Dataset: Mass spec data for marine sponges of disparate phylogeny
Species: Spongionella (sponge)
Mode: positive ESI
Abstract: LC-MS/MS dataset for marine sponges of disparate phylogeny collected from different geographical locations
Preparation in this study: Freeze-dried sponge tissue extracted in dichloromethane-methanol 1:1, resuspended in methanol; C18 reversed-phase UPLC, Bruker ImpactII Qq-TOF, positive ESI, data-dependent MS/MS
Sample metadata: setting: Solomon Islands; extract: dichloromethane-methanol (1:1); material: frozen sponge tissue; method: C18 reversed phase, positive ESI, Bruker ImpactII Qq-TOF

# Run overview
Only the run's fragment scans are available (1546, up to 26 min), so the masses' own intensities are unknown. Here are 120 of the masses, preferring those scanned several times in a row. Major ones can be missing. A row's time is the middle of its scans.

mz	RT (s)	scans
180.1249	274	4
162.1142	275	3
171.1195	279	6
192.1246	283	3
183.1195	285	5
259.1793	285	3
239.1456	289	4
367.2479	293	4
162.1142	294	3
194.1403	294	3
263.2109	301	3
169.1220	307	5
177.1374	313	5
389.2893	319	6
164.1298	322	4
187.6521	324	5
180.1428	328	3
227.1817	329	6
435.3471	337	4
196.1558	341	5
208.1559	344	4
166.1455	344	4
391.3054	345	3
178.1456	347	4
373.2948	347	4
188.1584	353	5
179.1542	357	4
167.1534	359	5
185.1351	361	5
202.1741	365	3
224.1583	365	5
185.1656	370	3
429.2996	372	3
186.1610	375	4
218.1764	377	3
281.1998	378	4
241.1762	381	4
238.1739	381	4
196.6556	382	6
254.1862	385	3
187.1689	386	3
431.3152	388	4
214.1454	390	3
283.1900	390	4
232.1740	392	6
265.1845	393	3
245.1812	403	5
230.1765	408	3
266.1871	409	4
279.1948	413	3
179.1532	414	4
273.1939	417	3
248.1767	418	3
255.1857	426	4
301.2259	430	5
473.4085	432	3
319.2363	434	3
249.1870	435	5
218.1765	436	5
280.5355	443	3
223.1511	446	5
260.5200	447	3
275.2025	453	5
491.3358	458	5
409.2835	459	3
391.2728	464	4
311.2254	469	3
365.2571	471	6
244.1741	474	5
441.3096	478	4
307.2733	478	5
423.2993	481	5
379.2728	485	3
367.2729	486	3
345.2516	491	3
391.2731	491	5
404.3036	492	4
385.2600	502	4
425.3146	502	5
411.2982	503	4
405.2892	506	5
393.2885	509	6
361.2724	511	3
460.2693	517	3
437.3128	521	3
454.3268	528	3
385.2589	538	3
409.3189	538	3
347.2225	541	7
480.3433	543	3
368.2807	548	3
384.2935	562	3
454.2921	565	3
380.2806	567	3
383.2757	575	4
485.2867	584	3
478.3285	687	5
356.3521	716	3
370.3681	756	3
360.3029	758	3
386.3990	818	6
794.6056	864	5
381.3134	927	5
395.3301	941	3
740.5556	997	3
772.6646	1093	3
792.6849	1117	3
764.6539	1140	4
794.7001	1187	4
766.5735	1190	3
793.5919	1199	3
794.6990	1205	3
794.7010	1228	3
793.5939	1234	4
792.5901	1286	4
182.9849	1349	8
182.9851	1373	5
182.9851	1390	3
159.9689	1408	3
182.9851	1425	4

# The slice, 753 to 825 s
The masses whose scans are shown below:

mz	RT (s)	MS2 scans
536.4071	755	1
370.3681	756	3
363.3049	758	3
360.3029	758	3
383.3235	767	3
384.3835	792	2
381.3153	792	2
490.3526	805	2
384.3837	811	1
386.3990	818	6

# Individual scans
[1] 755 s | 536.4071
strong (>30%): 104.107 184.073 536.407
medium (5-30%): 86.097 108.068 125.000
Probably LPC O-20:1, C28H58NO6P, as [M+H]+.
Peak formulas, by exact mass: 86.097 = C5H12N+; 104.107 = C5H14NO+; 125.000 = C2H6O4P+; 184.073 = C5H15NO4P+; 536.407 = precursor

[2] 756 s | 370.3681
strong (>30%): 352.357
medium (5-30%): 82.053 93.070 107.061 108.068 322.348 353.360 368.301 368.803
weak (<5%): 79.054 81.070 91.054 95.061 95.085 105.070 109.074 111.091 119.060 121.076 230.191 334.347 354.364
The ion is C23H48NO2+.
Peak formulas, by exact mass: 81.070 = C6H9+; 91.054 = C7H7+; 93.070 = C7H9+; 322.348 = C22H44N+ loss of CH4O2; 334.347 = C23H44N+ loss of 2 H2O; 352.357 = C23H46NO+ loss of H2O

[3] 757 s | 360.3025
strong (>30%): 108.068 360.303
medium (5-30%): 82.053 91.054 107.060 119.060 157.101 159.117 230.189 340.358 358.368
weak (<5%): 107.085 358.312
Fragments with one fitting formula: 159.117 C12H15+, 157.101 C12H13+, 107.085 C8H11+, 91.054 C7H7+. Formula: undetermined. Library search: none.

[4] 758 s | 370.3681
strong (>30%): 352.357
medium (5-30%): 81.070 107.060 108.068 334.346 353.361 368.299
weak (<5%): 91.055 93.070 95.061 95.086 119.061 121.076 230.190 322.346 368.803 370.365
The ion is C23H48NO2+.
Peak formulas, by exact mass: 81.070 = C6H9+; 91.055 = C7H7+; 93.070 = C7H9+; 322.346 = C22H44N+ loss of CH4O2; 334.346 = C23H44N+ loss of 2 H2O; 352.357 = C23H46NO+ loss of H2O; 370.365 = precursor

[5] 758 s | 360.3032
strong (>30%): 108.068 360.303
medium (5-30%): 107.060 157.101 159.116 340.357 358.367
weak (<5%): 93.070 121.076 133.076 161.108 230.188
Fragments with one fitting formula: 159.116 C12H15+, 157.101 C12H13+, 93.070 C7H9+. Formula candidates: C22H38N3O+ 0.08. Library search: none.

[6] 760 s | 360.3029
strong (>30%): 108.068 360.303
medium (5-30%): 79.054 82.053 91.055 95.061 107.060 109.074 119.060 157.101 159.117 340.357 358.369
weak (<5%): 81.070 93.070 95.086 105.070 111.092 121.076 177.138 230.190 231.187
Fragments with one fitting formula: 159.117 C12H15+, 157.101 C12H13+, 105.070 C8H9+, 95.061 C5H7N2+, 93.070 C7H9+, 91.055 C7H7+, 81.070 C6H9+, 79.054 C6H7+. Formula: undetermined. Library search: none.

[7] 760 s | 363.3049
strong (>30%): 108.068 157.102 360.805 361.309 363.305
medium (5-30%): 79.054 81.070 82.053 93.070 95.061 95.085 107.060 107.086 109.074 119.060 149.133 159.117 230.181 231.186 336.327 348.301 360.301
Best ion formula, uncertain: C27H39+. A better scan would help confirm this. Some main peaks are unassigned, so the spectrum may be mixed.

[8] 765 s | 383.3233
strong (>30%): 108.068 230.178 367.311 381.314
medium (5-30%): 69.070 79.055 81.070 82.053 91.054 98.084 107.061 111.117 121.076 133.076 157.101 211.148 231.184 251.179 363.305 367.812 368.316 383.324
Fragments with one fitting formula: 157.101 C12H13+, 111.117 C8H15+, 91.054 C7H7+, 81.070 C6H9+, 79.055 C6H7+, 69.070 C5H9+. Formula: undetermined. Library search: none.

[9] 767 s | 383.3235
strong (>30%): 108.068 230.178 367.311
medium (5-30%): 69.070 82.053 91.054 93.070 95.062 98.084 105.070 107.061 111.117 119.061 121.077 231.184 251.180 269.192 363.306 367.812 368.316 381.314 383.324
Fragments with one fitting formula: 111.117 C8H15+, 105.070 C8H9+, 93.070 C7H9+, 91.054 C7H7+, 69.070 C5H9+. Formula: undetermined. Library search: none.

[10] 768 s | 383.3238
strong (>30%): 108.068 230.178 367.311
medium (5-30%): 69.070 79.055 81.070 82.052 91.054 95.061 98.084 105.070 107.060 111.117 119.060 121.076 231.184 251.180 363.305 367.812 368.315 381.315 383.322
Fragments with one fitting formula: 111.117 C8H15+, 105.070 C8H9+, 95.061 C5H7N2+, 91.054 C7H7+, 81.070 C6H9+, 79.055 C6H7+, 69.070 C5H9+. Formula: undetermined. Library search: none.

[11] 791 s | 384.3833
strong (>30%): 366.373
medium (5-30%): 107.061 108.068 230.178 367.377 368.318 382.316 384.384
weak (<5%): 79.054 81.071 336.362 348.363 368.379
The ion is C24H50NO2+.
Peak formulas, by exact mass: 336.362 = C23H46N+ loss of CH4O2; 348.363 = C24H46N+ loss of 2 H2O; 366.373 = C24H48NO+ loss of H2O; 384.384 = precursor

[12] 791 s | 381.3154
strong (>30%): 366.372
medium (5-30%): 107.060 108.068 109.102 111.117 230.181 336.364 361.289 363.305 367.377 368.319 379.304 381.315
Fragments with one fitting formula: 111.117 C8H15+, 109.102 C8H13+. Formula: undetermined. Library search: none.

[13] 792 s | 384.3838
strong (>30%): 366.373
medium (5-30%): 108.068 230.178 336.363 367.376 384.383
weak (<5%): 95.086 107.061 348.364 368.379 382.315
The ion is C24H50NO2+.
Peak formulas, by exact mass: 336.363 = C23H46N+ loss of CH4O2; 348.364 = C24H46N+ loss of 2 H2O; 366.373 = C24H48NO+ loss of H2O; 384.383 = precursor

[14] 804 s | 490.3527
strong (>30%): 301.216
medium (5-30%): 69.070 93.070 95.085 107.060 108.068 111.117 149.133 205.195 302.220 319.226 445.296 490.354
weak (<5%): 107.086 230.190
Best ion formula, uncertain: C29H48NO5+.
Peak formulas, by exact mass: 69.070 = C5H9+; 93.070 = C7H9+; 95.085 = C7H11+; 107.086 = C8H11+; 111.117 = C8H15+; 149.133 = C11H17+; 205.195 = C15H25+; 230.190 = C16H24N+; 301.216 = C20H29O2+ loss of C9H19NO3; 319.226 = C20H31O3+ loss of C9H17NO2; 445.296 = C27H41O5+ loss of C2H7N; 490.354 = precursor

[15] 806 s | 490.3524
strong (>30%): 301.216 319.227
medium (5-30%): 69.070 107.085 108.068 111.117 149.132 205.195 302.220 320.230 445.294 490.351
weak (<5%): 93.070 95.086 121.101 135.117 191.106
Best ion formula, uncertain: C29H48NO5+.
Peak formulas, by exact mass: 69.070 = C5H9+; 93.070 = C7H9+; 95.086 = C7H11+; 107.085 = C8H11+; 111.117 = C8H15+; 135.117 = C10H15+; 149.132 = C11H17+; 191.106 = C12H15O2+; 205.195 = C15H25+; 301.216 = C20H29O2+ loss of C9H19NO3; 319.227 = C20H31O3+ loss of C9H17NO2; 445.294 = C27H41O5+ loss of C2H7N; 490.351 = precursor

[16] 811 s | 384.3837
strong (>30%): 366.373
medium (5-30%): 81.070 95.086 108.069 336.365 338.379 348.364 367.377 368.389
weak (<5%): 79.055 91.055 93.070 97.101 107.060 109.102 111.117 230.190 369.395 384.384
Tentatively the lipid SPB 24:1;O2 (C24H49NO2, [M+H]+).
Peak formulas, by exact mass: 81.070 = C6H9+; 91.055 = C7H7+; 95.086 = C7H11+; 336.365 = C23H46N+ loss of CH4O2; 338.379 = C23H48N+ loss of CH2O2; 348.364 = C24H46N+ loss of 2 H2O; 366.373 = C24H48NO+ loss of H2O; 384.384 = precursor

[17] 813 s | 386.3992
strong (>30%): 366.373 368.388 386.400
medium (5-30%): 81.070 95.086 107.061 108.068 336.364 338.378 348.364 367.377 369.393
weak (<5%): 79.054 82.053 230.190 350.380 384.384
C24H52NO2+; most likely C24H51NO2 as [M+H]+. No structure assigned.

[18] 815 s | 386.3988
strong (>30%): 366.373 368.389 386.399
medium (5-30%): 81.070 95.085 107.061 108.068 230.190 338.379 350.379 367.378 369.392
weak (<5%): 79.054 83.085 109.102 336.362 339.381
C24H52NO2+; most likely C24H51NO2 as [M+H]+. No structure assigned.

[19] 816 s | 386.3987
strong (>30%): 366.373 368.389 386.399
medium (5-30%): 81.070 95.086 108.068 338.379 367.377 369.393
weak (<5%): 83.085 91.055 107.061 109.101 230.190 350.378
C24H52NO2+; most likely C24H51NO2 as [M+H]+. No structure assigned.
Peak formulas, by exact mass: 81.070 = C6H9+; 83.085 = C6H11+; 95.086 = C7H11+; 109.101 = C8H13+; 338.379 = C23H48N+ loss of CH4O2; 350.378 = C24H48N+ loss of 2 H2O; 368.389 = C24H50NO+ loss of H2O; 386.399 = precursor

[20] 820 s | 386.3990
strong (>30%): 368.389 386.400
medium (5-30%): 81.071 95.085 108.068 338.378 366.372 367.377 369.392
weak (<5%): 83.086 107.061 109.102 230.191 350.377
C24H52NO2+; most likely C24H51NO2 as [M+H]+. No structure assigned.
Peak formulas, by exact mass: 81.071 = C6H9+; 83.086 = C6H11+; 95.085 = C7H11+; 109.102 = C8H13+; 338.378 = C23H48N+ loss of CH4O2; 350.377 = C24H48N+ loss of 2 H2O; 368.389 = C24H50NO+ loss of H2O; 386.400 = precursor

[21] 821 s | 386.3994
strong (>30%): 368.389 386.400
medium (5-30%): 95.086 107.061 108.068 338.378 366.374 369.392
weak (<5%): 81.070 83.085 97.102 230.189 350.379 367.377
C24H52NO2+; most likely C24H51NO2 as [M+H]+. No structure assigned.
Peak formulas, by exact mass: 81.070 = C6H9+; 83.085 = C6H11+; 95.086 = C7H11+; 97.102 = C7H13+; 338.378 = C23H48N+ loss of CH4O2; 350.379 = C24H48N+ loss of 2 H2O; 368.389 = C24H50NO+ loss of H2O; 386.400 = precursor

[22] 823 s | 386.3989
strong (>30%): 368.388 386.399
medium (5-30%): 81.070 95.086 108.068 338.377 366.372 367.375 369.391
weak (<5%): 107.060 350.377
C24H52NO2+; most likely C24H51NO2 as [M+H]+. No structure assigned.
Peak formulas, by exact mass: 81.070 = C6H9+; 95.086 = C7H11+; 338.377 = C23H48N+ loss of CH4O2; 350.377 = C24H48N+ loss of 2 H2O; 368.388 = C24H50NO+ loss of H2O; 386.399 = precursor

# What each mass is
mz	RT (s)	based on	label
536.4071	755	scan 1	likely LPC O-20:1, C28H58NO6P [M+H]+
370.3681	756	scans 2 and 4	C23H48NO2+
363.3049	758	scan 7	tentatively C27H39+ (the spectrum may be mixed)
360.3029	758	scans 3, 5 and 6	not assigned
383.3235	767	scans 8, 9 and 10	not assigned
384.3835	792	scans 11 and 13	C24H50NO2+
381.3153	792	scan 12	not assigned
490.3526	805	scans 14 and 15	tentatively C29H48NO5+
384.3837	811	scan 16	tentatively SPB 24:1;O2, C24H49NO2 [M+H]+
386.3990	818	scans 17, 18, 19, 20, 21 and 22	probably C24H51NO2 [M+H]+